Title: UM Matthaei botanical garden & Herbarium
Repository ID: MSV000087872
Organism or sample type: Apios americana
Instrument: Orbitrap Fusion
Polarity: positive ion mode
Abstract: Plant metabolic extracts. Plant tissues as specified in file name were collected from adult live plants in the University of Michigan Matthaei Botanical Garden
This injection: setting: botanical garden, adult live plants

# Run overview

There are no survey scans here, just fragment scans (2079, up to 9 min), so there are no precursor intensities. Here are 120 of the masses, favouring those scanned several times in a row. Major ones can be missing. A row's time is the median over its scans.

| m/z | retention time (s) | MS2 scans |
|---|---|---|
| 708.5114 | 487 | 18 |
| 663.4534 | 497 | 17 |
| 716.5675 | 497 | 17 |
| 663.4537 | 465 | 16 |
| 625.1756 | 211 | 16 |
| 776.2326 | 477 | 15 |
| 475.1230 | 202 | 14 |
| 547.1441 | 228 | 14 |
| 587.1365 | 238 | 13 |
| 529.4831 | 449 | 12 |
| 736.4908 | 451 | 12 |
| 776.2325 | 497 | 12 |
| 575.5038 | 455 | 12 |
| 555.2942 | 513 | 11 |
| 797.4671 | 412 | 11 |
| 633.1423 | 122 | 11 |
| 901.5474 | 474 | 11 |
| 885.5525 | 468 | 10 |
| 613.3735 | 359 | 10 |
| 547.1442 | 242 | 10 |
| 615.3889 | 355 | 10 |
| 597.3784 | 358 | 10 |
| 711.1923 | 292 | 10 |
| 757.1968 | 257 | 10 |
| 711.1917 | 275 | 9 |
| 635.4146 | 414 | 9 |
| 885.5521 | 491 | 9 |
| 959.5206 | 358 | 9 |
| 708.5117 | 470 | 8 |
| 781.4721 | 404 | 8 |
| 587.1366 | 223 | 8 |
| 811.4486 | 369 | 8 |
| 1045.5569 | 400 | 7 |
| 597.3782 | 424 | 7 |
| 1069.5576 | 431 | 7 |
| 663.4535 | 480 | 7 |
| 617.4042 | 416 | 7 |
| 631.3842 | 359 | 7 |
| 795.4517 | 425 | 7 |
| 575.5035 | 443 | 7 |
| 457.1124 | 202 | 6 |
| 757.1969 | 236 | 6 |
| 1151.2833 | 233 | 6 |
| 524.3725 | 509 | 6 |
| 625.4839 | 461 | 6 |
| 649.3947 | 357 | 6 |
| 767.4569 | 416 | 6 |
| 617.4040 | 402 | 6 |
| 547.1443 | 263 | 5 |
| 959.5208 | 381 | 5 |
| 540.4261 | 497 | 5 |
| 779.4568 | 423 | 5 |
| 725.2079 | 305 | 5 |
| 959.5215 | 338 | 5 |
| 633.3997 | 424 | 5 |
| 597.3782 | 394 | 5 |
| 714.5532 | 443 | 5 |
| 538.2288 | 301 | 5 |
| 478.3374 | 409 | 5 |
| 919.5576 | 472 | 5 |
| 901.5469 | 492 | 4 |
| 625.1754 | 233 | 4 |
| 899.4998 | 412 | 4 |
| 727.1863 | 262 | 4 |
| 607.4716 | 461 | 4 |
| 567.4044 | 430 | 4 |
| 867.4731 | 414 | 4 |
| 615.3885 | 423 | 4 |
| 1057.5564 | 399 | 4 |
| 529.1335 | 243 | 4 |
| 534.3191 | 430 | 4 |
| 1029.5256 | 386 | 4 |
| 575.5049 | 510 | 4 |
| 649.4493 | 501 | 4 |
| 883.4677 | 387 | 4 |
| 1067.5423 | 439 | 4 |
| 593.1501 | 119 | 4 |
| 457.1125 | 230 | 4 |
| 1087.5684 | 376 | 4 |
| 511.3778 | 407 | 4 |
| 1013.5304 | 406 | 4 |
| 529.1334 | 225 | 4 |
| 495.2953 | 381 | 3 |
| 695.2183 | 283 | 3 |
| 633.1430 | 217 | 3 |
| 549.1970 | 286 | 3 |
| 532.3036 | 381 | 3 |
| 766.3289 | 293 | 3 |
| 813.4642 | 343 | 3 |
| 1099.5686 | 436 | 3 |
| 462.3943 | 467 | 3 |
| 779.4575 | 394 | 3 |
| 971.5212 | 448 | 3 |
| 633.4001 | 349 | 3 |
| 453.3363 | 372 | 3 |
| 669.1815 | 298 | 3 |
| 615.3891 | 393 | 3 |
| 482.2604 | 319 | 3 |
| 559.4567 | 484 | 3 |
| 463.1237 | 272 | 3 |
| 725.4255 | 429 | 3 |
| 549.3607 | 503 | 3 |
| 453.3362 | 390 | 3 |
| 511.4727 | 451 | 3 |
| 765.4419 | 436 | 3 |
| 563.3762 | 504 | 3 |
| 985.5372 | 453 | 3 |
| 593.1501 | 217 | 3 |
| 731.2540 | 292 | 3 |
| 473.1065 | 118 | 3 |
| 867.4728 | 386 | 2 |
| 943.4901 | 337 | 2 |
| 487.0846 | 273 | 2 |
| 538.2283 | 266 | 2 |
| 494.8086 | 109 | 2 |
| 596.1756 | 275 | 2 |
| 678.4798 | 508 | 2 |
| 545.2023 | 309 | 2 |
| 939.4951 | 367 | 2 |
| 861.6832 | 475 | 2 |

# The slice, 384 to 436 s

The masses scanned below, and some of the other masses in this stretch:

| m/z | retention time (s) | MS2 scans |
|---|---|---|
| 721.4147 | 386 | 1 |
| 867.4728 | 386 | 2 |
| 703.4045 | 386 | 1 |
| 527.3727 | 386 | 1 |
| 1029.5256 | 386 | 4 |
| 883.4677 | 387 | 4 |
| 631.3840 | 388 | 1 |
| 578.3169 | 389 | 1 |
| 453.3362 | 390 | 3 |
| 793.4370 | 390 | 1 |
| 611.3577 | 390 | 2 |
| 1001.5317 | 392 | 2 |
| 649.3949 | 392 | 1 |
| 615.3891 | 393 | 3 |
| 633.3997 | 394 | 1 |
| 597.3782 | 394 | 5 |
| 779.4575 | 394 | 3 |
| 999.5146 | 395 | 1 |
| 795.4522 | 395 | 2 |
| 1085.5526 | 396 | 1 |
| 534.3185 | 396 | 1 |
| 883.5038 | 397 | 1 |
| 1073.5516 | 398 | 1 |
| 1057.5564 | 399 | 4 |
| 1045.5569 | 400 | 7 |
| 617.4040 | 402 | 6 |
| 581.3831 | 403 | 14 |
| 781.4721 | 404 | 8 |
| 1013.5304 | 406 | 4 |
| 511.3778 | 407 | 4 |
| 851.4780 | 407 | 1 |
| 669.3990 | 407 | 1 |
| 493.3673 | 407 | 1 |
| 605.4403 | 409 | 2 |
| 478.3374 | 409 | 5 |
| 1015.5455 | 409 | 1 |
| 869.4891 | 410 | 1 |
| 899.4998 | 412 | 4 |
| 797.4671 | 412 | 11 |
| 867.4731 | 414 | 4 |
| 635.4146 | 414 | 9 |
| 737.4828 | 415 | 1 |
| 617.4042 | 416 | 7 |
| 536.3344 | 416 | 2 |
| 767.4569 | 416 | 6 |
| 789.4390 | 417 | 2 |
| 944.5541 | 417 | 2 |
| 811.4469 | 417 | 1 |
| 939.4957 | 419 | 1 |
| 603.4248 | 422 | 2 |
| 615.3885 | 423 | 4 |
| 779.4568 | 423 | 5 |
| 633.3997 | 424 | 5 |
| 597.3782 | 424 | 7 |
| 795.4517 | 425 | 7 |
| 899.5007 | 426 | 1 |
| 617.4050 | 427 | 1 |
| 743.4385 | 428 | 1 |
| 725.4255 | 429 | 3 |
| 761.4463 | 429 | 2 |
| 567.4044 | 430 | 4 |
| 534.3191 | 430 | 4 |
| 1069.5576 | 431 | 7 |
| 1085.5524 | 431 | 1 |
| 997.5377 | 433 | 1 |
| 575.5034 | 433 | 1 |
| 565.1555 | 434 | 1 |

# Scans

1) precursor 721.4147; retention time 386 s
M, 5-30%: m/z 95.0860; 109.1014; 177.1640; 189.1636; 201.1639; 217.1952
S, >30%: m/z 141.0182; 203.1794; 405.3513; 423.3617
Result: Composition C39H61O12+; not identified further.
Peaks: 95.0860: C7H11+; 109.1014: C8H13+; 141.0182: C6H5O4+; 177.1640: C13H21+; 189.1636: C14H21+; 201.1639: C15H21+; 203.1794: C15H23+; 217.1952: C16H25+; 405.3513: C30H45+; 423.3617: C30H47O+

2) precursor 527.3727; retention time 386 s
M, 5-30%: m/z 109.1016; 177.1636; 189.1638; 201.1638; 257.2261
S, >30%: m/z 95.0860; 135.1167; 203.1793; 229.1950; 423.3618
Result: Composition C33H51O5+; not identified further.
Peaks: 95.0860: C7H11+; 109.1016: C8H13+; 135.1167: C10H15+; 177.1636: C13H21+; 189.1638: C14H21+; 201.1638: C15H21+; 203.1793: C15H23+; 229.1950: C17H25+; 257.2261: C19H29+; 423.3618: C30H47O+

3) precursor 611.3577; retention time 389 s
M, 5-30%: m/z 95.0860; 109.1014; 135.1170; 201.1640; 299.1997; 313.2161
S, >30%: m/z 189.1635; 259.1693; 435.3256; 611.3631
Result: Composition C36H51O8+; not identified further.
Peaks: 95.0860: C7H11+; 109.1014: C8H13+; 135.1170: C10H15+; 189.1635: C14H21+; 201.1640: C15H21+; 259.1693: C17H23O2+; 299.1997: C20H27O2+; 313.2161: C21H29O2+; 435.3256: C30H43O2+; 611.3631: C36H51O8+ (precursor)

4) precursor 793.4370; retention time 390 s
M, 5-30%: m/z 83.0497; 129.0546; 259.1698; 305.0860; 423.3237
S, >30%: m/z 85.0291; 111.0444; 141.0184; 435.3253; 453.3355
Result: Composition C42H65O14+; not identified further.
Peaks: 83.0497: C5H7O+; 85.0291: C4H5O2+; 111.0444: C6H7O2+; 129.0546: C6H9O3+; 141.0184: C6H5O4+; 259.1698: C17H23O2+; 305.0860: C12H17O9+; 435.3253: C30H43O2+; 453.3355: C30H45O3+

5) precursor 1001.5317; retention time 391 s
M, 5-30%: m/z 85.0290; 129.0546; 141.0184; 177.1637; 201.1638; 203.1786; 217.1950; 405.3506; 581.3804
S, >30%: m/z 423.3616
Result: Likely formula C50H80O20 ([M+H]+, ion C50H81O20+).
Peaks: 85.0290: C4H5O2+; 129.0546: C6H9O3+; 141.0184: C6H5O4+; 177.1637: C13H21+; 201.1638: C15H21+; 203.1786: C15H23+; 217.1950: C16H25+; 405.3506: C30H45+; 423.3616: C30H47O+

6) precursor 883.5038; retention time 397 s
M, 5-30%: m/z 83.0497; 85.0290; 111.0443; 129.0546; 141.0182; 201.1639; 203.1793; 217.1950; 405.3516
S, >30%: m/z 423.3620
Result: Likely formula C46H74O16 ([M+H]+, ion C46H75O16+).
Peaks: 83.0497: C5H7O+; 85.0290: C4H5O2+; 111.0443: C6H7O2+; 129.0546: C6H9O3+; 141.0182: C6H5O4+; 201.1639: C15H21+; 203.1793: C15H23+; 217.1950: C16H25+; 405.3516: C30H45+; 423.3620: C30H47O+

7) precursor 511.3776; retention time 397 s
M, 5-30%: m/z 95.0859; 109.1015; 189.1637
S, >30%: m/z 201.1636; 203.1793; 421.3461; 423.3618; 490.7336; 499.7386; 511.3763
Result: Composition C33H51O4+; not identified further. Class: Prenol lipids.
Peaks: 95.0859: C7H11+; 109.1015: C8H13+; 189.1637: C14H21+; 201.1636: C15H21+; 203.1793: C15H23+; 421.3461: C30H45O+ loss of C3H6O3; 423.3618: C30H47O+ loss of C3H4O3; 511.3763: C33H51O4+ (precursor)

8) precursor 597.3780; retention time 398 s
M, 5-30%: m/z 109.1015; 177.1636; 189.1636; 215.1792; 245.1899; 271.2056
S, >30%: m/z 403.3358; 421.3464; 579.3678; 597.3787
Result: Composition C36H53O7+; not identified further.
Peaks: 109.1015: C8H13+; 177.1636: C13H21+; 189.1636: C14H21+; 215.1792: C16H23+; 245.1899: C17H25O+; 271.2056: C19H27O+; 403.3358: C30H43+; 421.3464: C30H45O+; 579.3678: C36H51O6+ loss of H2O; 597.3787: C36H53O7+ (precursor)

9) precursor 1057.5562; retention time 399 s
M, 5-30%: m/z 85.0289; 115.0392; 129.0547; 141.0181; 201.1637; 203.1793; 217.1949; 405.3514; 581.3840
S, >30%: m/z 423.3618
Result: Composition C53H85O21+; not identified further.
Peaks: 85.0289: C4H5O2+; 115.0392: C5H7O3+; 129.0547: C6H9O3+; 141.0181: C6H5O4+; 201.1637: C15H21+; 203.1793: C15H23+; 217.1949: C16H25+; 405.3514: C30H45+; 423.3618: C30H47O+

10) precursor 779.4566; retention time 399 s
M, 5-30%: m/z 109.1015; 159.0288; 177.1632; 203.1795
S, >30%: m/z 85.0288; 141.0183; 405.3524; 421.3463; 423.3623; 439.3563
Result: Composition C42H67O13+; not identified further.
Peaks: 85.0288: C4H5O2+; 109.1015: C8H13+; 141.0183: C6H5O4+; 159.0288: C6H7O5+; 177.1632: C13H21+; 203.1795: C15H23+; 405.3524: C30H45+; 421.3463: C30H45O+; 423.3623: C30H47O+; 439.3563: C30H47O2+

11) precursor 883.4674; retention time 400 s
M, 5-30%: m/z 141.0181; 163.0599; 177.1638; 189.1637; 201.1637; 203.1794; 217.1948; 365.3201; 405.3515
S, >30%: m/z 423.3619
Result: Likely formula C45H70O17 ([M+H]+, ion C45H71O17+).
Peaks: 141.0181: C6H5O4+; 163.0599: C6H11O5+; 177.1638: C13H21+; 189.1637: C14H21+; 201.1637: C15H21+; 203.1794: C15H23+; 217.1948: C16H25+; 365.3201: C27H41+; 405.3515: C30H45+; 423.3619: C30H47O+

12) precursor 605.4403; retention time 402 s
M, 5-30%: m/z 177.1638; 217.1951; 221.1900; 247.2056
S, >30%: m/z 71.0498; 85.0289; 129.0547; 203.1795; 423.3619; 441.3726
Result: Likely formula C36H60O7 ([M+H]+, ion C36H61O7+).
Peaks: 71.0498: C4H7O+; 85.0289: C4H5O2+; 129.0547: C6H9O3+; 177.1638: C13H21+; 203.1795: C15H23+; 217.1951: C16H25+; 221.1900: C15H25O+; 247.2056: C17H27O+; 423.3619: C30H47O+; 441.3726: C30H49O2+

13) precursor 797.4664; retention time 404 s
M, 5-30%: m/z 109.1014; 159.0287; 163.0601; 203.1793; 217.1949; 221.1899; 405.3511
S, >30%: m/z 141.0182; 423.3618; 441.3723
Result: Tentatively Soyasaponin III, CC1(C)CC(O)C2(C)CCC3(C)C(=CCC4C5(C)CCC(OC6OC(C(=O)O)C(O)C(O)C6OC6OC(CO)C(O)C(O)C6O)C(C)(CO)C5CCC43C)C2C1 or a related isomer (C42H68O14, [M+H]+). Class: Prenol lipids.
Peaks: 109.1014: C8H13+; 141.0182: C6H5O4+; 159.0287: C6H7O5+; 163.0601: C6H11O5+; 203.1793: C15H23+; 217.1949: C16H25+; 221.1899: C15H25O+; 405.3511: C30H45+; 423.3618: C30H47O+; 441.3723: C30H49O2+

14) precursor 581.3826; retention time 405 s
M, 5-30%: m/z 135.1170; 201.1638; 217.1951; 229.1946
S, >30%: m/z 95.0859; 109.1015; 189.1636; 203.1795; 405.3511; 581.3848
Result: Best ion formula, uncertain: C36H53O6+.
Peaks: 95.0859: C7H11+; 109.1015: C8H13+; 135.1170: C10H15+; 189.1636: C14H21+; 201.1638: C15H21+; 203.1795: C15H23+; 217.1951: C16H25+; 229.1946: C17H25+; 405.3511: C30H45+; 581.3848: C36H53O6+ (precursor)

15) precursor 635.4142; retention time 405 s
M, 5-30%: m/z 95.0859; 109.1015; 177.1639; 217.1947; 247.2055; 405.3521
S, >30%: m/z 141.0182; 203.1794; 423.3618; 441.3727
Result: Likely formula C36H58O9 ([M+H]+, ion C36H59O9+).
Peaks: 95.0859: C7H11+; 109.1015: C8H13+; 141.0182: C6H5O4+; 177.1639: C13H21+; 203.1794: C15H23+; 217.1947: C16H25+; 247.2055: C17H27O+; 405.3521: C30H45+; 423.3618: C30H47O+; 441.3727: C30H49O2+
Possible structures for C36H58O9 [M+H]+ (probability): soyasapogenol B 3-O-beta-glucuronide, CC1(C)CC(O)C2(C)CCC3(C)C(=CCC4C5(C)CCC(OC6OC(C(=O)O)C(O)C(O)C6O)C(C)(CO)C5CCC43C)C2C1 0.17; not listed 0.83

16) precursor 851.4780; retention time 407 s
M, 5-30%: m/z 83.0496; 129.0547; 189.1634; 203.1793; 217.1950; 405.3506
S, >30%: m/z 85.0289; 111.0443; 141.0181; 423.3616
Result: Best ion formula, uncertain: C45H71O15+.
Peaks: 83.0496: C5H7O+; 85.0289: C4H5O2+; 111.0443: C6H7O2+; 129.0547: C6H9O3+; 141.0181: C6H5O4+; 189.1634: C14H21+; 203.1793: C15H23+; 217.1950: C16H25+; 405.3506: C30H45+; 423.3616: C30H47O+

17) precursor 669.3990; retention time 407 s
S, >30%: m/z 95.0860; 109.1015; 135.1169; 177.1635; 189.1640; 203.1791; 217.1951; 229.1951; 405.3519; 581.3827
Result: Best ion formula, uncertain: C39H57O9+. This scan alone may not settle the call.
Peaks: 95.0860: C7H11+; 109.1015: C8H13+; 135.1169: C10H15+; 177.1635: C13H21+; 189.1640: C14H21+; 203.1791: C15H23+; 217.1951: C16H25+; 229.1951: C17H25+; 405.3519: C30H45+; 581.3827: C36H53O6+ loss of C3H4O3

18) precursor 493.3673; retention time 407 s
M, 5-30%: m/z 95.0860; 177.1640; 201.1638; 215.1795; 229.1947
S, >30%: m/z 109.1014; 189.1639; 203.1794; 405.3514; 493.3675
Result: Best ion formula, uncertain: C33H49O3+.
Peaks: 95.0860: C7H11+; 109.1014: C8H13+; 177.1640: C13H21+; 189.1639: C14H21+; 201.1638: C15H21+; 203.1794: C15H23+; 215.1795: C16H23+; 229.1947: C17H25+; 405.3514: C30H45+ loss of C3H4O3; 493.3675: C33H49O3+ (precursor)

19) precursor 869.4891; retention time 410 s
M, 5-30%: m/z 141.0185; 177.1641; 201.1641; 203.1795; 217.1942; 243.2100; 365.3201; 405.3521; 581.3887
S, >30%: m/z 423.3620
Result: Likely formula C45H72O16 ([M+H]+, ion C45H73O16+).
Peaks: 141.0185: C6H5O4+; 177.1641: C13H21+; 201.1641: C15H21+; 203.1795: C15H23+; 217.1942: C16H25+; 243.2100: C18H27+; 365.3201: C27H41+; 405.3521: C30H45+; 423.3620: C30H47O+; 581.3887: C29H57O11+

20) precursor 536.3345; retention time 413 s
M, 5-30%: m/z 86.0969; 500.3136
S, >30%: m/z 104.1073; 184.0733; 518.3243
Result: A weak lead: LPC 18:2;O, C26H50NO8P, [M+H]+.
Peaks: 86.0969: C5H12N+; 104.1073: C5H14NO+; 184.0733: C5H15NO4P+; 500.3136: C26H47NO6P+ loss of 2 H2O; 518.3243: C26H49NO7P+ loss of H2O

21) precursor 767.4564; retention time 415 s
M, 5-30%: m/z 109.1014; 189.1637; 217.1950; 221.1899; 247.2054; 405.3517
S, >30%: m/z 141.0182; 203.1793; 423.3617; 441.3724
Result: Likely Soyasaponin IV, CC1(C)CC(O)C2(C)CCC3(C)C(=CCC4C5(C)CCC(OC6OC(C(=O)O)C(O)C(O)C6OC6OCC(O)C(O)C6O)C(C)(CO)C5CCC43C)C2C1 or a close isomer (C41H66O13, [M+H]+).
Peaks: 109.1014: C8H13+; 141.0182: C6H5O4+; 189.1637: C14H21+; 203.1793: C15H23+; 217.1950: C16H25+; 221.1899: C15H25O+; 247.2054: C17H27O+; 405.3517: C30H45+; 423.3617: C30H47O+; 441.3724: C30H49O2+
Possible structures for C41H66O13 [M+H]+ (probability): Soyasaponin IV, CC1(C)CC(O)C2(C)CCC3(C)C(=CCC4C5(C)CCC(OC6OC(C(=O)O)C(O)C(O)C6OC6OCC(O)C(O)C6O)C(C)(CO)C5CCC43C)C2C1 0.30; CC1(C)CC(O)C2(C)CCC3(C)C(=CCC4C5(C)CCC(OC6OC(C(=O)O)C(O)C(O)C6OC6OC(CO)C(O)C6O)C(C)(CO)C5CCC43C)C2C1 0.05; not listed 0.65

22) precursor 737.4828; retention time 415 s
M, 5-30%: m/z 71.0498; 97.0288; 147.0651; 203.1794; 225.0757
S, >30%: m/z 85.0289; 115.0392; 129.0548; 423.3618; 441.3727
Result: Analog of alpha-Hederin (CC1OC(OC2C(OC3CCC4(C)C(CCC5(C)C4CC=C4C6CC(C)(C)CCC6(C(=O)O)CCC45C)C3(C)CO)OCC(O)C2O)C(O)C(O)C1O); mass difference -13.9793, +H2 -O. Likely C41H68O11, observed as [M+H]+. The link is tentative.
Peaks: 71.0498: C4H7O+; 85.0289: C4H5O2+; 97.0288: C5H5O2+; 115.0392: C5H7O3+; 129.0548: C6H9O3+; 147.0651: C6H11O4+; 203.1794: C15H23+; 225.0757: C11H13O5+; 423.3618: C30H47O+; 441.3727: C30H49O2+

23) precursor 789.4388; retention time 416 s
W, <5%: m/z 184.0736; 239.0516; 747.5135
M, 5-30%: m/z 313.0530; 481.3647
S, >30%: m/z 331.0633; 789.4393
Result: Elutes with scan 21, and together they fit one molecule, C41H66O13, as [M+H]+ there and [M+Na]+ here. Likely Soyasaponin IV, CC1(C)CC(O)C2(C)CCC3(C)C(=CCC4C5(C)CCC(OC6OC(C(=O)O)C(O)C(O)C6OC6OCC(O)C(O)C6O)C(C)(CO)C5CCC43C)C2C1 or a close isomer (C41H66O13, [M+Na]+).
Peaks: 239.0516: C9H12NaO6+; 313.0530: C11H14NaO9+; 331.0633: C11H16NaO10+; 481.3647: C30H50NaO3+; 789.4393: C41H66NaO13+ (precursor)
Possible structures for C41H66O13 [M+Na]+ (probability): Soyasaponin IV, CC1(C)CC(O)C2(C)CCC3(C)C(=CCC4C5(C)CCC(OC6OC(C(=O)O)C(O)C(O)C6OC6OCC(O)C(O)C6O)C(C)(CO)C5CCC43C)C2C1 0.23; not listed 0.77

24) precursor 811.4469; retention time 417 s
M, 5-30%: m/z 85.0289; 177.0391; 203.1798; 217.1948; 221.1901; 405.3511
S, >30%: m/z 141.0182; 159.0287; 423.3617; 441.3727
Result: Likely CC1(C)CC(O)C2(C)CCC3(C)C(=CCC4C5(C)CCC(OC6OC(C(=O)O)C(O)C(O)C6OC6OC(C(=O)O)C(O)C(O)C6O)C(C)(CO)C5CCC43C)C2C1 or a close isomer (C42H66O15, [M+H]+).
Peaks: 85.0289: C4H5O2+; 141.0182: C6H5O4+; 159.0287: C6H7O5+; 177.0391: C6H9O6+; 203.1798: C15H23+; 217.1948: C16H25+; 221.1901: C15H25O+; 405.3511: C30H45+; 423.3617: C30H47O+; 441.3727: C30H49O2+

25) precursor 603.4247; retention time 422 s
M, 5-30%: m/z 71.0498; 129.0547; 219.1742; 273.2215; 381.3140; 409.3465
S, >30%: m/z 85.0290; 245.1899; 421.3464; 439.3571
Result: Likely formula C36H58O7 ([M+H]+, ion C36H59O7+). Class: Prenol lipids.
Peaks: 71.0498: C4H7O+; 85.0290: C4H5O2+; 129.0547: C6H9O3+; 219.1742: C15H23O+; 245.1899: C17H25O+; 273.2215: C19H29O+; 381.3140: C27H41O+; 409.3465: C29H45O+; 421.3464: C30H45O+; 439.3571: C30H47O2+

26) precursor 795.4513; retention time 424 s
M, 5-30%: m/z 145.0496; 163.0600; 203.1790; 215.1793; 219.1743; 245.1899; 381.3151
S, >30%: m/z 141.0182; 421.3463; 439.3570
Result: Likely formula C42H66O14 ([M+H]+, ion C42H67O14+).
Peaks: 141.0182: C6H5O4+; 145.0496: C6H9O4+; 163.0600: C6H11O5+; 203.1790: C15H23+; 215.1793: C16H23+; 219.1743: C15H23O+; 245.1899: C17H25O+; 381.3151: C27H41O+; 421.3463: C30H45O+; 439.3570: C30H47O2+
Possible structures for C42H66O14 [M+H]+ (probability): CC1(C)CC(=O)C2(C)CCC3(C)C(=CCC4C5(C)CCC(OC6OC(C(=O)O)C(O)C(O)C6OC6OC(CO)C(O)C(O)C6O)C(C)(CO)C5CCC43C)C2C1 0.11; not listed 0.89

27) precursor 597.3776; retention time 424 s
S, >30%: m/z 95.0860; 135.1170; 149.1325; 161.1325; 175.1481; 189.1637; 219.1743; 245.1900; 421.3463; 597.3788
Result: Composition C36H53O7+; not identified further.
Peaks: 95.0860: C7H11+; 135.1170: C10H15+; 149.1325: C11H17+; 161.1325: C12H17+; 175.1481: C13H19+; 189.1637: C14H21+; 219.1743: C15H23O+; 245.1900: C17H25O+; 421.3463: C30H45O+; 597.3788: C36H53O7+ (precursor)

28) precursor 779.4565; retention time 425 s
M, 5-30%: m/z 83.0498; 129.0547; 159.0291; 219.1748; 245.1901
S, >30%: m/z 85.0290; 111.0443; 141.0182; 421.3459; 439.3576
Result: Likely formula C42H66O13 ([M+H]+, ion C42H67O13+).
Peaks: 83.0498: C5H7O+; 85.0290: C4H5O2+; 111.0443: C6H7O2+; 129.0547: C6H9O3+; 141.0182: C6H5O4+; 159.0291: C6H7O5+; 219.1748: C15H23O+; 245.1901: C17H25O+; 421.3459: C30H45O+; 439.3576: C30H47O2+

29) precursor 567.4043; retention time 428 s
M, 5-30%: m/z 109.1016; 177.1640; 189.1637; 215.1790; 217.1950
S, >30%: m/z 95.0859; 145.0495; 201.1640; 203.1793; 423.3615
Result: Composition C36H55O5+; not identified further.
Peaks: 95.0859: C7H11+; 109.1016: C8H13+; 145.0495: C6H9O4+; 177.1640: C13H21+; 189.1637: C14H21+; 201.1640: C15H21+; 203.1793: C15H23+; 215.1790: C16H23+; 217.1950: C16H25+; 423.3615: C30H47O+

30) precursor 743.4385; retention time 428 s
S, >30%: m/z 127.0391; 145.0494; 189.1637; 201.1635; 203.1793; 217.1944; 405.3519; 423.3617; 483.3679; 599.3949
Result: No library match. Tentative formulas, best first: C42H63O11+ 0.13. Small ions: 127.0391 C6H7O3+.

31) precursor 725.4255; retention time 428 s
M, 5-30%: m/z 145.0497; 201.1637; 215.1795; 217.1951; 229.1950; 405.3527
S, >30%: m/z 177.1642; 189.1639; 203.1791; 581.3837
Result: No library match. Tentative formulas, best first: C42H61O10+ 0.73. If right, neutral C42H60O10, [M+H]+. If C42H61O10+: fragment formulas: 581.3837 C36H53O6+, 405.3527 C30H45+, 229.1950 C17H25+, 217.1951 C16H25+, 215.1795 C16H23+, 203.1791 C15H23+, 201.1637 C15H21+, 189.1639 C14H21+, 177.1642 C13H21+, 145.0497 C6H9O4+.

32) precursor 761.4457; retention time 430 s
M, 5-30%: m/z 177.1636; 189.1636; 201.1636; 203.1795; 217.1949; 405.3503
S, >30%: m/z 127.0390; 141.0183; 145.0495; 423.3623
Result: Best ion formula, uncertain: C42H65O12+.
Peaks: 127.0390: C6H7O3+; 141.0183: C6H5O4+; 145.0495: C6H9O4+; 177.1636: C13H21+; 189.1636: C14H21+; 201.1636: C15H21+; 203.1795: C15H23+; 217.1949: C16H25+; 405.3503: C30H45+; 423.3623: C30H47O+

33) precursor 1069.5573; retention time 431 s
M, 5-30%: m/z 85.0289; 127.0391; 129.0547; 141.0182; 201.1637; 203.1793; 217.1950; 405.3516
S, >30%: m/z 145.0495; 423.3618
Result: Likely Soyasaponin bg, CC1=C(O)C(=O)CC(OC2CC(C)(C)CC3C4=CCC5C6(C)CCC(OC7OC(C(=O)O)C(O)C(O)C7OC7OC(CO)C(O)C(O)C7OC7OC(C)C(O)C(O)C7O)C(C)(CO)C6CCC5(C)C4(C)CCC23C)O1 or a close isomer (C54H84O21, [M+H]+).
Peaks: 85.0289: C4H5O2+; 127.0391: C6H7O3+; 129.0547: C6H9O3+; 141.0182: C6H5O4+; 145.0495: C6H9O4+; 201.1637: C15H21+; 203.1793: C15H23+; 217.1950: C16H25+; 405.3516: C30H45+; 423.3618: C30H47O+
Possible structures for C54H84O21 [M+H]+ (probability): Soyasaponin bg, CC1=C(O)C(=O)CC(OC2CC(C)(C)CC3C4=CCC5C6(C)CCC(OC7OC(C(=O)O)C(O)C(O)C7OC7OC(CO)C(O)C(O)C7OC7OC(C)C(O)C(O)C7O)C(C)(CO)C6CCC5(C)C4(C)CCC23C)O1 0.18; not listed 0.82

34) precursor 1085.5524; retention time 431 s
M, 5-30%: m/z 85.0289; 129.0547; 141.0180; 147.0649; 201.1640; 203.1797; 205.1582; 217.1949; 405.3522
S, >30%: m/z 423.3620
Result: Likely formula C54H84O22 ([M+H]+, ion C54H85O22+).
Peaks: 85.0289: C4H5O2+; 129.0547: C6H9O3+; 141.0180: C6H5O4+; 147.0649: C6H11O4+; 201.1640: C15H21+; 203.1797: C15H23+; 205.1582: C14H21O+; 217.1949: C16H25+; 405.3522: C30H45+; 423.3620: C30H47O+

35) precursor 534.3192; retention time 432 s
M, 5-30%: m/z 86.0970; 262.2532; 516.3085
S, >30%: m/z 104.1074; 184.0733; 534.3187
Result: Probably PC 18:2, C26H48NO8P, as [M+H]+.
Peaks: 86.0970: C5H12N+; 104.1074: C5H14NO+; 184.0733: C5H15NO4P+; 262.2532: C18H32N+; 516.3085: C26H47NO7P+ loss of H2O; 534.3187: C26H49NO8P+ (precursor)

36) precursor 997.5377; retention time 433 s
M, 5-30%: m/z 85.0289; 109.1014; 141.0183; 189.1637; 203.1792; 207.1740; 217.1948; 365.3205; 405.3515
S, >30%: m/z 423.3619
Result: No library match. No formula scored well. Small ions: 109.1014 C8H13+, 85.0289 C4H5O2+.

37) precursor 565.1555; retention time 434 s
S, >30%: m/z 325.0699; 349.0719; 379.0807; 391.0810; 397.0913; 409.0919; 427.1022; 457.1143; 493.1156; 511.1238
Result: Composition C26H29O14+; not identified further.
Peaks: 325.0699: C18H13O6+; 397.0913: C21H17O8+; 427.1022: C22H19O9+; 457.1143: C23H21O10+; 493.1156: C26H21O10+; 511.1238: C26H23O11+ loss of 3 H2O

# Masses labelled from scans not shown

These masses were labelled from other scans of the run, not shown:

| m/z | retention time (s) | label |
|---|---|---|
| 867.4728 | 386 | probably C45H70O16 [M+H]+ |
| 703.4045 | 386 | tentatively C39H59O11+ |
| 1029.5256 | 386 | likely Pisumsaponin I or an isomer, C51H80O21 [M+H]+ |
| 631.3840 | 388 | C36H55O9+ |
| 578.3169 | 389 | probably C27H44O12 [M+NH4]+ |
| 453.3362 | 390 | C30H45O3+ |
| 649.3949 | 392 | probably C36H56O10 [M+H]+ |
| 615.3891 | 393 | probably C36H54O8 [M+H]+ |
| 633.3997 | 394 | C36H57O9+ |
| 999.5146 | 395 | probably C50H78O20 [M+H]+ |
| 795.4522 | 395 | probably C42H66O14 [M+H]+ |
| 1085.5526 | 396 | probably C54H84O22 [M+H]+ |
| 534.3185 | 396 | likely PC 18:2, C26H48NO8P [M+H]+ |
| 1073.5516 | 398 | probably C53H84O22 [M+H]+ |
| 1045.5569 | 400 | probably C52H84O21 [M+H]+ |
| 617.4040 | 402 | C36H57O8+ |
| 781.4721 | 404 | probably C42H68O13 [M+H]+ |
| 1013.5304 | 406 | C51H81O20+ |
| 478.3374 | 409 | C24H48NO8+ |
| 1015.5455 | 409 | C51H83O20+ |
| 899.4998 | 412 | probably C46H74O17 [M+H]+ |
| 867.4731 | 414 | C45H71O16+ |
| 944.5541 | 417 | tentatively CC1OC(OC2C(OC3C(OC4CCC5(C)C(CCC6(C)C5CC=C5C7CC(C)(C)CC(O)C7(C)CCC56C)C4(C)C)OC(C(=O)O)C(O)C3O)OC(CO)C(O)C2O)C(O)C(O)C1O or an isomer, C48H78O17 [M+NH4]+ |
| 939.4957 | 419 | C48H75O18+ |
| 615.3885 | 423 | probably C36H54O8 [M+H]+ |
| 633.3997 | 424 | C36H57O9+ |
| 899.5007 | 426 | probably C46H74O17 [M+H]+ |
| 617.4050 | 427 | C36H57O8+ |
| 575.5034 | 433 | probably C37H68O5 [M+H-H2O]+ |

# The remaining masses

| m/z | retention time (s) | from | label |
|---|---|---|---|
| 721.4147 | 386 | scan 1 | C39H61O12+ |
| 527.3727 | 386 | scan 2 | C33H51O5+ |
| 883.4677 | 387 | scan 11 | probably C45H70O17 [M+H]+ |
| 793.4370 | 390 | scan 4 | C42H65O14+ |
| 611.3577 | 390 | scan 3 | C36H51O8+ |
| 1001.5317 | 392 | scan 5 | probably C50H80O20 [M+H]+ |
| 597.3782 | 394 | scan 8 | C36H53O7+ |
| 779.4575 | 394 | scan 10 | C42H67O13+ |
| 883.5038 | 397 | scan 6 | probably C46H74O16 [M+H]+ |
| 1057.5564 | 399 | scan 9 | C53H85O21+ |
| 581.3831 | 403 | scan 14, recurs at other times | tentatively C36H53O6+ (perhaps background, or a peak's tail) |
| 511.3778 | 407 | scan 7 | C33H51O4+ |
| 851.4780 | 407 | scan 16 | tentatively C45H71O15+ |
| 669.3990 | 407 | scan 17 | tentatively C39H57O9+ |
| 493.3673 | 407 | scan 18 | tentatively C33H49O3+ |
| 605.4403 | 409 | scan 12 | probably C36H60O7 [M+H]+ |
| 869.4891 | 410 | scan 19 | probably C45H72O16 [M+H]+ |
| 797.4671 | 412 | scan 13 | tentatively Soyasaponin III or an isomer, C42H68O14 [M+H]+ |
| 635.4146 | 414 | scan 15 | probably C36H58O9 [M+H]+ |
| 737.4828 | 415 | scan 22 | probably C41H68O11 [M+H]+ |
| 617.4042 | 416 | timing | probably [M+H-H2O]+ of the molecule that gives 635.4146 (C36H58O9) |
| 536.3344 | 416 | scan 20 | tentatively LPC 18:2;O, C26H50NO8P [M+H]+ |
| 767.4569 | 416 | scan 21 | likely Soyasaponin IV or an isomer, C41H66O13 [M+H]+ |
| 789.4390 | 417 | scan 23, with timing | probably [M+Na]+ of the molecule that gives 767.4569 (likely Soyasaponin IV or an isomer) |
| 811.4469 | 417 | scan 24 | likely CC1(C)CC(O)C2(C)CCC3(C)C(=CCC4C5(C)CCC(OC6OC(C(=O)O)C(O)C(O)C6OC6OC(C(=O)O)C(O)C(O)C6O)C(C)(CO)C5CCC43C)C2C1 or an isomer, C42H66O15 [M+H]+ |
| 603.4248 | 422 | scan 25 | probably C36H58O7 [M+H]+ |
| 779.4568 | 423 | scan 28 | probably C42H66O13 [M+H]+ |
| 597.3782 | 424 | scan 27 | C36H53O7+ |
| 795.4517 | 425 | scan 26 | probably C42H66O14 [M+H]+ |
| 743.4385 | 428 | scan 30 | not assigned |
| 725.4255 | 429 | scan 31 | not assigned |
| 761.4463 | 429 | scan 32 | tentatively C42H65O12+ |
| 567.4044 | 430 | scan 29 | C36H55O5+ |
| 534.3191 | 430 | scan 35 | likely PC 18:2, C26H48NO8P [M+H]+ |
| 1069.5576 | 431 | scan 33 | likely Soyasaponin bg or an isomer, C54H84O21 [M+H]+ |
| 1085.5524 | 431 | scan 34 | probably C54H84O22 [M+H]+ |
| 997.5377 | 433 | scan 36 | not assigned |
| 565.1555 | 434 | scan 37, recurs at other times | C26H29O14+ (perhaps background, or a peak's tail) |

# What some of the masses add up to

- At 414 s, 2 masses probably come from one molecule, C36H58O9: 635.4146 [M+H]+ and 617.4042 [M+H-H2O]+.
- At 416 s, 2 masses probably come from one molecule, likely Soyasaponin IV or an isomer (C41H66O13): 767.4569 [M+H]+ and 789.4390 [M+Na]+.